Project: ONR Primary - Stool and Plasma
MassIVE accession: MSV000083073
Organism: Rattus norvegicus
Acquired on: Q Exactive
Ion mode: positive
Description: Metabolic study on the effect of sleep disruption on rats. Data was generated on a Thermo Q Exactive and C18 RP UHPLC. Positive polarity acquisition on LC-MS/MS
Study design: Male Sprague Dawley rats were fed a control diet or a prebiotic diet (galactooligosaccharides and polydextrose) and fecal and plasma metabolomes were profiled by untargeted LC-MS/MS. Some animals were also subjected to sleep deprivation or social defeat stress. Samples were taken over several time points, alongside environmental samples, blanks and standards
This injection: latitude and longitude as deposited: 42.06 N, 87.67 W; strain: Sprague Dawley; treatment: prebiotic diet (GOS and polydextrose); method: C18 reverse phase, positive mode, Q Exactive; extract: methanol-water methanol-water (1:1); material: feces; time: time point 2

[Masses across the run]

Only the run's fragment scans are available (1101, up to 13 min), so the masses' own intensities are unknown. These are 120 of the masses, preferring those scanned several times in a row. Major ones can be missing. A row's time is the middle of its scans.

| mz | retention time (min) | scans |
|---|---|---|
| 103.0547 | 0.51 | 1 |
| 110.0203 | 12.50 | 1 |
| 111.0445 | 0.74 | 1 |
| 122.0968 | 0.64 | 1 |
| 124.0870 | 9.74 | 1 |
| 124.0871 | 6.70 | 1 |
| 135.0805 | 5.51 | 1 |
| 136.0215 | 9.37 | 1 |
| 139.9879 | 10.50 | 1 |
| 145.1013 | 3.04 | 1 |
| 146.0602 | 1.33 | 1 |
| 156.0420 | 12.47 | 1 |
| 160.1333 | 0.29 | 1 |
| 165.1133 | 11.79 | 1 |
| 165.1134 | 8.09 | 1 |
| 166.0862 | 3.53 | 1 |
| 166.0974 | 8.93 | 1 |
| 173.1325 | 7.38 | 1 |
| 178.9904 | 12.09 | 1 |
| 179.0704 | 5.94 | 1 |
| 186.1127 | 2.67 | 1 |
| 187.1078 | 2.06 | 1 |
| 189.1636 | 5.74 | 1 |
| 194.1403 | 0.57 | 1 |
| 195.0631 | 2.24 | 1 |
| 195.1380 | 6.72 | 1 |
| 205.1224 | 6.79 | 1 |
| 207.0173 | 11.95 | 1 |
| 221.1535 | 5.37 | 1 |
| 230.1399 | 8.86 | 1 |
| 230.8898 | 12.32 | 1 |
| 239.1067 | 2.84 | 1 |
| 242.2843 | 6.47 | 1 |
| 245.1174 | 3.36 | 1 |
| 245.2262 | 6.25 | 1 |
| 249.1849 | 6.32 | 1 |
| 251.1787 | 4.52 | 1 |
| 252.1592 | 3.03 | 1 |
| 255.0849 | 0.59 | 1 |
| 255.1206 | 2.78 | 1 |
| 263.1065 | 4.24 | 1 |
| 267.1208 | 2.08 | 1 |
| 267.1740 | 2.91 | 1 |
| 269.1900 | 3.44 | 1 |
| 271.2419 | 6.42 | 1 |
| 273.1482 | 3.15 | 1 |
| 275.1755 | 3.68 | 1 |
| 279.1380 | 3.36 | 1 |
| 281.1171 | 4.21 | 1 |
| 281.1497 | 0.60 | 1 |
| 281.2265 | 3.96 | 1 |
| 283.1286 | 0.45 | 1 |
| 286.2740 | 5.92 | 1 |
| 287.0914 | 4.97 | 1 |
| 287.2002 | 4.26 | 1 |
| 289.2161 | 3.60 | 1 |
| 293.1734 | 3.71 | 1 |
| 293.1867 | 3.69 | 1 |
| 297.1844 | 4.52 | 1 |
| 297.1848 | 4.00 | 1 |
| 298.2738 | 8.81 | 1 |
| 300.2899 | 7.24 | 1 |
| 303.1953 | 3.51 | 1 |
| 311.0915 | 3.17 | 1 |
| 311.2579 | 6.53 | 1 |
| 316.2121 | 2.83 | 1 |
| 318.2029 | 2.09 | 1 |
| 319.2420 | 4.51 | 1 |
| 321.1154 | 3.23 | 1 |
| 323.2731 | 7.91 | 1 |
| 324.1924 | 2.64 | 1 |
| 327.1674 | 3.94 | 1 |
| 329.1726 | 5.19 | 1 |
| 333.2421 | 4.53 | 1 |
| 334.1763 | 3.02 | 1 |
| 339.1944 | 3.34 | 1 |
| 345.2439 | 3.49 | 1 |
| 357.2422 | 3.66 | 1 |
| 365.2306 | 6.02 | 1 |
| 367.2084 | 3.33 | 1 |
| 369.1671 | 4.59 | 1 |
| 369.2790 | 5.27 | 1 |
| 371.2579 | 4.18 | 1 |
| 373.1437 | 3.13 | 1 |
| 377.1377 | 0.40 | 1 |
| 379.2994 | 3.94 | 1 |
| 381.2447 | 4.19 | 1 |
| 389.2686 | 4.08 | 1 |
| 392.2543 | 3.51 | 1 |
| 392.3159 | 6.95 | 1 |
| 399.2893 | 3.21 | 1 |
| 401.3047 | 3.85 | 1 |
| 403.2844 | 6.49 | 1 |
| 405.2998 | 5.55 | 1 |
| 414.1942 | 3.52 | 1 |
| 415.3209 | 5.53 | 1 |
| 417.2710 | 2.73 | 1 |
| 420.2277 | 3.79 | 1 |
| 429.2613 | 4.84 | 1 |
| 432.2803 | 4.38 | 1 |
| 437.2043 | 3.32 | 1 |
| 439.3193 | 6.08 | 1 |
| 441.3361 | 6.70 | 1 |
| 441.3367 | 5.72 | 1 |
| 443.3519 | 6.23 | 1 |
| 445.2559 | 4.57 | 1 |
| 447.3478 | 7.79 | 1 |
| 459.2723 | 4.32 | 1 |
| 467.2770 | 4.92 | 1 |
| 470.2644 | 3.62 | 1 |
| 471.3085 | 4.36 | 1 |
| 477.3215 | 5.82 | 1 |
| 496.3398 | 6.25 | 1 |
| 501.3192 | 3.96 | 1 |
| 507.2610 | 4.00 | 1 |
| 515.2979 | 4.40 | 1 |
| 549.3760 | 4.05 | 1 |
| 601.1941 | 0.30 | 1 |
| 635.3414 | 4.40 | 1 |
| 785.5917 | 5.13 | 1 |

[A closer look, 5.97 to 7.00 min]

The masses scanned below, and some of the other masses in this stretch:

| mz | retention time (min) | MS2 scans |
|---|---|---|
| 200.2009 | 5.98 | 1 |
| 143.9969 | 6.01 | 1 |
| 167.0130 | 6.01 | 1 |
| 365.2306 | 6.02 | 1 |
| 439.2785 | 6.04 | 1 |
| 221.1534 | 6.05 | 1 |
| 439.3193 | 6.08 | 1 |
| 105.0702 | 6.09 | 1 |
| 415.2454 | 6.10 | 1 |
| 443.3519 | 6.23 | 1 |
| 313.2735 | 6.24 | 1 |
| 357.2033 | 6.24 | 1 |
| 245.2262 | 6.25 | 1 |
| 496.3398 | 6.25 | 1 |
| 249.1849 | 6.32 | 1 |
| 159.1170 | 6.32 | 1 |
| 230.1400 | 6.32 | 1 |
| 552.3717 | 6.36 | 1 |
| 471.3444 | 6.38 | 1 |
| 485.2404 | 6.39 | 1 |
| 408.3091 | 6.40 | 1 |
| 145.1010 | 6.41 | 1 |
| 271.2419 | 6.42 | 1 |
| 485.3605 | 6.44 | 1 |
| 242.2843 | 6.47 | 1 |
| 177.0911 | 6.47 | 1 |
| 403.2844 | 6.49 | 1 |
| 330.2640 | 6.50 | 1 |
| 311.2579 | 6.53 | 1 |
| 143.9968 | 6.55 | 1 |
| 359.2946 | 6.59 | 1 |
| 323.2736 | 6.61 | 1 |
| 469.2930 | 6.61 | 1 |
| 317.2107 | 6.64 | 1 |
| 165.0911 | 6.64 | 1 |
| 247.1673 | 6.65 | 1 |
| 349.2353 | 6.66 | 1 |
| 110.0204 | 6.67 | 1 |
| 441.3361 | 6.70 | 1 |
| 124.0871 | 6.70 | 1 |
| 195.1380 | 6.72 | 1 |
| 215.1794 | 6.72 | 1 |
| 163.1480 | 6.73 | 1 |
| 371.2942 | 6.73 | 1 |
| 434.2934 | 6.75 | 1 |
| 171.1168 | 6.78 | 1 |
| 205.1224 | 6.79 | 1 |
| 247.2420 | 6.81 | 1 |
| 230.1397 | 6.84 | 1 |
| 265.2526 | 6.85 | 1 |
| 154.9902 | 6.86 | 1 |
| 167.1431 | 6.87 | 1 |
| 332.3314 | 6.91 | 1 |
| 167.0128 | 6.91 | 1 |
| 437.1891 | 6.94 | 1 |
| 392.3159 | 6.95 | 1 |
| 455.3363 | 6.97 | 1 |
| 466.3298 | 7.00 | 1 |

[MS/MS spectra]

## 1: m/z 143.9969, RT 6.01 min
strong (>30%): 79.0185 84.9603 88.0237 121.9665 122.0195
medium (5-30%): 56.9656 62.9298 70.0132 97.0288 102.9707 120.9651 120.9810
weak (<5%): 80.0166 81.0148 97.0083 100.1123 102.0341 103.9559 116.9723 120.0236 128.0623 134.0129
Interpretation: By mass alone: 97.0288 C5H5O2+, 79.0185 C5H3O+.

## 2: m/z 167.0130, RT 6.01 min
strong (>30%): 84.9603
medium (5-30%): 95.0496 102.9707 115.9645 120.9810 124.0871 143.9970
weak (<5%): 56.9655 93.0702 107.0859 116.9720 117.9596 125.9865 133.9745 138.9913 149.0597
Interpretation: Reads as inorganic or metal-containing ion.

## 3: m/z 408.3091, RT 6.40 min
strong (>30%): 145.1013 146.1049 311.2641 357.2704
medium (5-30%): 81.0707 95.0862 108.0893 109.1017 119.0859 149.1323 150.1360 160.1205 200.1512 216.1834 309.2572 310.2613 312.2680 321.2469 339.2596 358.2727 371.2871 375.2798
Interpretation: By mass alone: 149.1323 C11H17+, 145.1013 C11H13+, 119.0859 C9H11+, 109.1017 C8H13+, 95.0862 C7H11+.

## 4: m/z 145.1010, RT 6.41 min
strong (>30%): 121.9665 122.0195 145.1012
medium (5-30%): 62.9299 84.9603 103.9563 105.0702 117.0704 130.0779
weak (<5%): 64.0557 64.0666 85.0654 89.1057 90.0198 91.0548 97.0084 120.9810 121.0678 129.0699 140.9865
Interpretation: Ion formula probably C11H13+. May be an in-source fragment. Much of the strong signal is not assigned to this ion.

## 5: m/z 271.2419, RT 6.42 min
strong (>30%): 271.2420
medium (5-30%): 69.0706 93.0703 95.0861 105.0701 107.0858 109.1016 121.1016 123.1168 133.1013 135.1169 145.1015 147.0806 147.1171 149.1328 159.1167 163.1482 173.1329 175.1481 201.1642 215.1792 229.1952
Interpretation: Ion formula C20H31+; adduct and structure open.
Fragment ions:
69.0706 C5H9+
93.0703 C7H9+ loss of C13H22
95.0861 C7H11+ loss of C13H20
105.0701 C8H9+ loss of C12H22
107.0858 C8H11+ loss of C12H20
109.1016 C8H13+ loss of C12H18
121.1016 C9H13+ loss of C11H18
123.1168 C9H15+ loss of C11H16
133.1013 C10H13+ loss of C10H18
135.1169 C10H15+ loss of C10H16
145.1015 C11H13+ loss of C9H18
147.1171 C11H15+ loss of C9H16
149.1328 C11H17+ loss of C9H14
159.1167 C12H15+ loss of C8H16
163.1482 C12H19+ loss of C8H12
173.1329 C13H17+ loss of C7H14
175.1481 C13H19+ loss of C7H12
201.1642 C15H21+ loss of C5H10
215.1792 C16H23+ loss of C4H8
229.1952 C17H25+ loss of C3H6
271.2420 C20H31+ (precursor)

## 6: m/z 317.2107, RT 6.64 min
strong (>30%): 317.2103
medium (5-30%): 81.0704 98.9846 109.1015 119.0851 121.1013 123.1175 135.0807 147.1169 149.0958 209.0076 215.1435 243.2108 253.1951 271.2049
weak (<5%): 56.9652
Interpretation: Ion C20H29O3+, likely [M+H]+ of C20H28O3; structure open.
Fragment ions:
81.0704 C6H9+
109.1015 C8H13+
119.0851 C9H11+ loss of C11H18O3
121.1013 C9H13+ loss of C11H16O3
123.1175 C9H15+ loss of C11H14O3
135.0807 C9H11O+ loss of C11H18O2
147.1169 C11H15+ loss of C9H14O3
149.0958 C10H13O+ loss of C10H16O2
215.1435 C15H19O+ loss of C5H10O2
243.2108 C18H27+ loss of C2H2O3
253.1951 C19H25+ loss of CH2O2 + H2O
271.2049 C19H27O+ loss of CH2O2
317.2103 C20H29O3+ (precursor)
Ranked candidates:
13% 7-oxo-13-epi-pimara-8,15-dien-18-oic acid, C=CC1(C)CCC2=C(C1)C(=O)CC1C(C)(C(=O)O)CCCC21C as [M+H]+
12% C=CC1(C)CCC2=C(CCC3C(C)(C(=O)O)CCCC23C)C1=O as [M+H]+
10% CC(C)C1(O)C=C2C(=O)CC3C(C)(C(=O)O)CCCC3(C)C2CC1 as [M+H-H2O]+
8% C=CC1(C)CC2CCC3C(C)(C(=O)O)CCCC3(C)C2=CC1=O as [M+H]+
57% not listed

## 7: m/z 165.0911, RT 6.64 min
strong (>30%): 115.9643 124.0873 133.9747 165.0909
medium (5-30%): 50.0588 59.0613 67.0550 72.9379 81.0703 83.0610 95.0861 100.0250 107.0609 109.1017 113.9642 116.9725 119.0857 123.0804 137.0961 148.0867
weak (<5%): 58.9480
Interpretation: Ion formula probably C10H13O2+.

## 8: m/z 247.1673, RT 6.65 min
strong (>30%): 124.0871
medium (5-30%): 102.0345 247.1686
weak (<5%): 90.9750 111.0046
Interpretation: Ion formula probably C12H19N6+. This scan alone may not settle the call.
Fragment ions:
102.0345 C7H4N+ loss of C5H15N5
124.0871 C6H10N3+ loss of C6H9N3
247.1686 C12H19N6+ (precursor)

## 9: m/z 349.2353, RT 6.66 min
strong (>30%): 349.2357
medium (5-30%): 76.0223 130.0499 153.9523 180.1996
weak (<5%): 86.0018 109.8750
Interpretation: Ion formula probably C19H34NaO4+. This ion alone may not settle the call.

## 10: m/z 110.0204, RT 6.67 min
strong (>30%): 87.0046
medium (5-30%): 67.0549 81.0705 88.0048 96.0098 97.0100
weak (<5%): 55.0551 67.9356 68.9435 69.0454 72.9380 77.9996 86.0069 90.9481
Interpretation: No annotation.

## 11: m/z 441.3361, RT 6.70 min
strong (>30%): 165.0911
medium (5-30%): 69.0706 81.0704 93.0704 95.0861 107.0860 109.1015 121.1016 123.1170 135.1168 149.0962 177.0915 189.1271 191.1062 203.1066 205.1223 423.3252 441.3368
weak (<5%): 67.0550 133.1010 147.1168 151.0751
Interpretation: Tentatively 13'-hydroxy-alpha-tocotrienol, CC(=CCCC(C)=CCCC(C)=CCCC1(C)CCc2c(C)c(O)c(C)c(C)c2O1)CO or a related isomer (C29H44O3, [M+H]+). Class: Prenol lipids.
Fragment ions:
67.0550 C5H7+
69.0706 C5H9+
81.0704 C6H9+
93.0704 C7H9+
95.0861 C7H11+
107.0860 C8H11+
109.1015 C8H13+
121.1016 C9H13+
123.1170 C9H15+
133.1010 C10H13+
135.1168 C10H15+
147.1168 C11H15+
149.0962 C10H13O+
151.0751 C9H11O2+
165.0911 C10H13O2+
177.0915 C11H13O2+
189.1271 C13H17O+
191.1062 C12H15O2+
203.1066 C13H15O2+
205.1223 C13H17O2+
423.3252 C29H43O2+ loss of H2O
441.3368 C29H45O3+ (precursor)
Ranked candidates for C29H44O3 [M+H]+:
34% 13'-hydroxy-alpha-tocotrienol, CC(=CCCC(C)=CCCC(C)=CCCC1(C)CCc2c(C)c(O)c(C)c(C)c2O1)CO
6% Vatiquinone, CC(C)=CCCC(C)=CCCC(C)=CCCC(C)(O)CCC1=C(C)C(=O)C(C)=C(C)C1=O
60% not listed

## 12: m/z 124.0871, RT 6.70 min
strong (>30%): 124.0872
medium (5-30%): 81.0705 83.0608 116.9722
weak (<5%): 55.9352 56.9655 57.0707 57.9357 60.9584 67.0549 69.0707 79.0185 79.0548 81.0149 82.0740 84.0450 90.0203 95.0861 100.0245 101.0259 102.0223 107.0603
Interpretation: Ion C6H10N3+, likely [M+H]+ of C6H9N3; structure open.

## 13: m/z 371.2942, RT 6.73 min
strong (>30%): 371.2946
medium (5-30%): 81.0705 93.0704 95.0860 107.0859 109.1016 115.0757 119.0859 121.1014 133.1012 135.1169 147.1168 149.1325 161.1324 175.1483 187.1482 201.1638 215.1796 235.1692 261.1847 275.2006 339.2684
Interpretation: [M+H-2H2O]+ of C25H42O4; probably Methyl Deoxycholate, COC(=O)CCC(C)C1CCC2C3CCC4CC(O)CCC4(C)C3CC(O)C12C or a near isomer. Class: Steroids and steroid derivatives.
Fragment ions:
81.0705 C6H9+
93.0704 C7H9+
95.0860 C7H11+
107.0859 C8H11+
109.1016 C8H13+
115.0757 C6H11O2+
119.0859 C9H11+
121.1014 C9H13+
133.1012 C10H13+
135.1169 C10H15+
147.1168 C11H15+
149.1325 C11H17+
161.1324 C12H17+
175.1483 C13H19+ loss of C12H20O2
187.1482 C14H19+ loss of C11H20O2
201.1638 C15H21+ loss of C10H18O2
215.1796 C16H23+ loss of C9H16O2
235.1692 C15H23O2+ loss of C10H16
261.1847 C17H25O2+ loss of C8H14
275.2006 C18H27O2+ loss of C7H12
339.2684 C24H35O+ loss of CH4O
371.2946 C25H39O2+ (precursor)
Ranked candidates:
24% Methyl Deoxycholate, COC(=O)CCC(C)C1CCC2C3CCC4CC(O)CCC4(C)C3CC(O)C12C as [M+H-2H2O]+
6% COC(=O)CCC(C)C1CCC2C3C(O)CC4CC(O)CCC4(C)C3CCC12C as [M+H-2H2O]+
5% COC(=O)CCC(C)C1CCC2C3CCC4C=CCCC4(C)C3CC(O)C12C as [M+H-H2O]+
5% COC(=O)CCC(C)C1CCC2C3CCC4CC(O)CCC4(C)C3C(O)CC12C as [M+H-2H2O]+
3% CC(CCC(=O)O)C1(C)CCC2C3C(O)CC4CC(O)CCC4(C)C3CCC21C as [M+H-2H2O]+
57% not listed

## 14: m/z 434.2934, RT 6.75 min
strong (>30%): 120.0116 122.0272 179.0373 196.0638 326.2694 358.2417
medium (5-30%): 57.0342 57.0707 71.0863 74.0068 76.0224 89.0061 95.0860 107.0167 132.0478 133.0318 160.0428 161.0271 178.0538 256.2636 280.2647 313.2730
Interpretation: Tentatively CCCCCCCCCCCCCCCC(=O)NC(CSCC(O)CO)C(=O)O or a related isomer (C22H43NO5S, [M+H]+). Class: Carboxylic acids and derivatives.
Fragment ions:
57.0342 C3H5O+
57.0707 C4H9+
71.0863 C5H11+
74.0068 C2H4NS+
76.0224 C2H6NS+
89.0061 C3H5OS+
95.0860 C7H11+
107.0167 C3H7O2S+
120.0116 C3H6NO2S+
122.0272 C3H8NO2S+
132.0478 C5H10NOS+
133.0318 C5H9O2S+
160.0428 C6H10NO2S+
161.0271 C6H9O3S+
178.0538 C6H12NO3S+
179.0373 C6H11O4S+
196.0638 C6H14NO4S+
256.2636 C16H34NO+ loss of C6H10O4S
280.2647 C18H34NO+ loss of C4H10O4S
313.2730 C19H37O3+ loss of C3H7NO2S
326.2694 C19H36NO3+ loss of C3H8O2S
358.2417 C19H36NO3S+ loss of C3H8O2

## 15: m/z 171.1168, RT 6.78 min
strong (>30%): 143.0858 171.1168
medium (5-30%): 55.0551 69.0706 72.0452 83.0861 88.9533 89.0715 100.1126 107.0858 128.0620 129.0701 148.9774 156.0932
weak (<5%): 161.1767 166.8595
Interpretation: Ion formula C13H15+; adduct and structure open. This scan alone may not settle the call.
Fragment ions:
55.0551 C4H7+ loss of C9H8
69.0706 C5H9+ loss of C8H6
83.0861 C6H11+ loss of C7H4
107.0858 C8H11+ loss of C5H4
129.0701 C10H9+ loss of C3H6
143.0858 C11H11+ loss of C2H4
156.0932 C12H12+•
171.1168 C13H15+ (precursor)

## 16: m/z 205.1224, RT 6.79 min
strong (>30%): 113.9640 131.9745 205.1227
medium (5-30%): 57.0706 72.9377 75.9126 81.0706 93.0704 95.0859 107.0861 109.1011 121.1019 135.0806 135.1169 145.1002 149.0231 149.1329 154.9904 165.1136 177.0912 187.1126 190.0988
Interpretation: Reads as inorganic or metal-containing ion.

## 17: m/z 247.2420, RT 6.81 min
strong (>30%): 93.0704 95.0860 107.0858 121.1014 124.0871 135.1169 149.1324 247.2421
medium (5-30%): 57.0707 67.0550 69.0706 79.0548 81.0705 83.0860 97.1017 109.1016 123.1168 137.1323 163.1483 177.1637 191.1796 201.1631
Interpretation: Ion formula C18H31+; adduct and structure open.
Fragment ions:
57.0707 C4H9+ loss of C14H22
67.0550 C5H7+ loss of C13H24
69.0706 C5H9+ loss of C13H22
79.0548 C6H7+ loss of C12H24
81.0705 C6H9+ loss of C12H22
83.0860 C6H11+ loss of C12H20
93.0704 C7H9+ loss of C11H22
95.0860 C7H11+ loss of C11H20
97.1017 C7H13+ loss of C11H18
107.0858 C8H11+ loss of C10H20
109.1016 C8H13+ loss of C10H18
121.1014 C9H13+ loss of C9H18
123.1168 C9H15+ loss of C9H16
135.1169 C10H15+ loss of C8H16
137.1323 C10H17+ loss of C8H14
149.1324 C11H17+ loss of C7H14
163.1483 C12H19+ loss of C6H12
177.1637 C13H21+ loss of C5H10
191.1796 C14H23+ loss of C4H8
247.2421 C18H31+ (precursor)

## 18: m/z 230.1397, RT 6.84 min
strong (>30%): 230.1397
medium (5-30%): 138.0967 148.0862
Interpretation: Ion C12H16N5+, likely [M+H]+ of C12H15N5; structure open. This scan alone may not settle the call.
Fragment ions:
148.0862 C8H10N3+ loss of C4H6N2
230.1397 C12H16N5+ (precursor)

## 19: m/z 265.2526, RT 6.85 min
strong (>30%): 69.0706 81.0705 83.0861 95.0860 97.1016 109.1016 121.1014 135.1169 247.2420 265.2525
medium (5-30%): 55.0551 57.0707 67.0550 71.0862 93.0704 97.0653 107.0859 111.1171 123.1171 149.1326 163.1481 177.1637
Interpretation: Lipid FA 18:1 (C18H34O2, [M+H-H2O]+), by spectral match. Belongs to fatty acid.
Fragment ions:
55.0551 C4H7+
57.0707 C4H9+
67.0550 C5H7+ loss of C13H26O
69.0706 C5H9+ loss of C13H24O
71.0862 C5H11+ loss of C13H22O
81.0705 C6H9+ loss of C12H24O
83.0861 C6H11+ loss of C12H22O
93.0704 C7H9+ loss of C11H24O
95.0860 C7H11+ loss of C11H22O
97.0653 C6H9O+ loss of C12H24
97.1016 C7H13+ loss of C11H20O
107.0859 C8H11+ loss of C10H22O
109.1016 C8H13+ loss of C10H20O
111.1171 C8H15+ loss of C10H18O
121.1014 C9H13+ loss of C9H20O
123.1171 C9H15+ loss of C9H18O
135.1169 C10H15+ loss of C8H18O
149.1326 C11H17+ loss of C7H16O
163.1481 C12H19+ loss of C6H14O
177.1637 C13H21+ loss of C5H12O
247.2420 C18H31+ loss of H2O
265.2525 C18H33O+ (precursor)

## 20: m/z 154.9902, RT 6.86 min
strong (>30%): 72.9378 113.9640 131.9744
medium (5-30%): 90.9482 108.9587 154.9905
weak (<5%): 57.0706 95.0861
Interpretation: Reads as inorganic or metal-containing ion.

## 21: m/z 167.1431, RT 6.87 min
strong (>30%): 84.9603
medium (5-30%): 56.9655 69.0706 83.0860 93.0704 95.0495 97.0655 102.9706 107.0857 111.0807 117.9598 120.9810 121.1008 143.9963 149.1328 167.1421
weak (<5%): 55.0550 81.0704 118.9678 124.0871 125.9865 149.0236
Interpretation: Ion formula C11H19O+; adduct and structure open. Much of the strong signal is not assigned to this ion.

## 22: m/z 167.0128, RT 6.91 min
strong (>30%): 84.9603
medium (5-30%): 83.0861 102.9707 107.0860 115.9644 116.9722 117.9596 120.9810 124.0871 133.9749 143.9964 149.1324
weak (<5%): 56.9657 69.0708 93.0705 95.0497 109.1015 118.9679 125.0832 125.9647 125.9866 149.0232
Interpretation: Reads as inorganic or metal-containing ion.

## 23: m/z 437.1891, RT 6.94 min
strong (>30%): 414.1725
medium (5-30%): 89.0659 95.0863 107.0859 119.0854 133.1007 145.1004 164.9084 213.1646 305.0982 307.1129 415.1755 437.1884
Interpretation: By mass alone: 133.1007 C10H13+, 119.0854 C9H11+, 107.0859 C8H11+.

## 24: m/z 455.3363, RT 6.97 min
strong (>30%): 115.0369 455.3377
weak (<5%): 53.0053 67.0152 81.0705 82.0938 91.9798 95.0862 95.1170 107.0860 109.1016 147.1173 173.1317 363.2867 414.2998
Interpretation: By mass alone: 109.1016 C8H13+, 107.0860 C8H11+, 95.0862 C7H11+.

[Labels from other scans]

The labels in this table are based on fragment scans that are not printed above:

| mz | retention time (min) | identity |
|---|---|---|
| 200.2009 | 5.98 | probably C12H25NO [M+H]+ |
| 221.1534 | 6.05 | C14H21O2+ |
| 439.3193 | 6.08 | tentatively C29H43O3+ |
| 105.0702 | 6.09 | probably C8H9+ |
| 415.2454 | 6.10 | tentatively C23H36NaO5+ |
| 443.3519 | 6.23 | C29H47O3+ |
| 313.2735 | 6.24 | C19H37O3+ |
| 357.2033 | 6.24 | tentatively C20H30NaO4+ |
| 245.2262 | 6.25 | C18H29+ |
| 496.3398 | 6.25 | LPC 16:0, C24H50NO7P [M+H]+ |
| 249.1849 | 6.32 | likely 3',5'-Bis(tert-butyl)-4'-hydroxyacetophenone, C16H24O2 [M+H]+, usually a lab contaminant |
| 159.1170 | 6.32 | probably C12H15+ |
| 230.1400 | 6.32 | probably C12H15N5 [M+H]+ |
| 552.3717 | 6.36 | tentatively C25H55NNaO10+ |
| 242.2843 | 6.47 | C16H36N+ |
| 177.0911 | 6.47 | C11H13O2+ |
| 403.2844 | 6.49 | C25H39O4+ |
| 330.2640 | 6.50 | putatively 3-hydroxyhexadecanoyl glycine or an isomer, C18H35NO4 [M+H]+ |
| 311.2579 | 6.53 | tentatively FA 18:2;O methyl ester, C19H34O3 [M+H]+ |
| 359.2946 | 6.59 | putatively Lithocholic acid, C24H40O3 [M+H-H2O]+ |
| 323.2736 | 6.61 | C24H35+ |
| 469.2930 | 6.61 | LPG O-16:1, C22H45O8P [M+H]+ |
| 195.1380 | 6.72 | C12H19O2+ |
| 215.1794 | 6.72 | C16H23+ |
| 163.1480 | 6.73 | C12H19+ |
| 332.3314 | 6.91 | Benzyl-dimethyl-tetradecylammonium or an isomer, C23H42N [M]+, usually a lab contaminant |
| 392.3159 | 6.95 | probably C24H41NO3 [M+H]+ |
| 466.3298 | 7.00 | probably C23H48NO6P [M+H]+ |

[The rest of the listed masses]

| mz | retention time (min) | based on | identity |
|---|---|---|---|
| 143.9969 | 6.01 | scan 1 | unassigned |
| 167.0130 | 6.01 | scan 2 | probably an inorganic or metal-containing ion |
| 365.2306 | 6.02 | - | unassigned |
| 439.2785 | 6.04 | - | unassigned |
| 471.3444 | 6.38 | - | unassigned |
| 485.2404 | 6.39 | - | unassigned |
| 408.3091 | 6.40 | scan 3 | unassigned |
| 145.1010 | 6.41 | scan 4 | tentatively C11H13+ (the spectrum may be mixed) |
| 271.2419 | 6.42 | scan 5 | C20H31+ |
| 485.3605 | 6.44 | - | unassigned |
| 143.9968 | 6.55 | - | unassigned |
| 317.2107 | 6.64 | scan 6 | probably C20H28O3 [M+H]+ |
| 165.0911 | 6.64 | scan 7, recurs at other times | tentatively C10H13O2+ (perhaps background, or a peak's tail) |
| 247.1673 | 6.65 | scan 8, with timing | probably [2M+H]+ of the molecule that gives 124.0871 (C6H9N3) |
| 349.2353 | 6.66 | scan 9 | tentatively C19H34NaO4+ |
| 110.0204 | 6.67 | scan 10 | unassigned |
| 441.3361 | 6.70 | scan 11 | tentatively 13'-hydroxy-alpha-tocotrienol or an isomer, C29H44O3 [M+H]+ |
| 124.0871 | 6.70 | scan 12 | probably C6H9N3 [M+H]+ |
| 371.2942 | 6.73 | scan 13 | likely Methyl Deoxycholate or an isomer, C25H42O4 [M+H-2H2O]+ |
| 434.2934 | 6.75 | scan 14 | tentatively CCCCCCCCCCCCCCCC(=O)NC(CSCC(O)CO)C(=O)O or an isomer, C22H43NO5S [M+H]+ |
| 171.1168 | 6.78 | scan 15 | probably C13H15+ |
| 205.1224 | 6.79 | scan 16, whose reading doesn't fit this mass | unassigned |
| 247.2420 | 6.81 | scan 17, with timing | probably [M+H-2H2O]+ of the molecule that gives 265.2526 (putatively FA 18:1) |
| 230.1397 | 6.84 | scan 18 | probably C12H15N5 [M+H]+ |
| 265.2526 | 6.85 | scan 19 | putatively FA 18:1, C18H34O2 [M+H-H2O]+ |
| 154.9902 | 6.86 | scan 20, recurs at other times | probably an inorganic or metal-containing ion (perhaps background, or a peak's tail) |
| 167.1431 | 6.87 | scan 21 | probably C11H19O+ (the spectrum may be mixed) |
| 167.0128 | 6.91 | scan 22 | probably an inorganic or metal-containing ion |
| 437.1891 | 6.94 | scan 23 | unassigned |
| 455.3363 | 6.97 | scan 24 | unassigned |

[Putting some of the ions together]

- At 6.70 min, 2 masses probably come from one molecule, C6H9N3: 124.0871 [M+H]+ and 247.1673 [2M+H]+.
- At 6.85 min, 2 masses probably come from one molecule, putatively FA 18:1 (C18H34O2): 265.2526 [M+H-H2O]+ and 247.2420 [M+H-2H2O]+.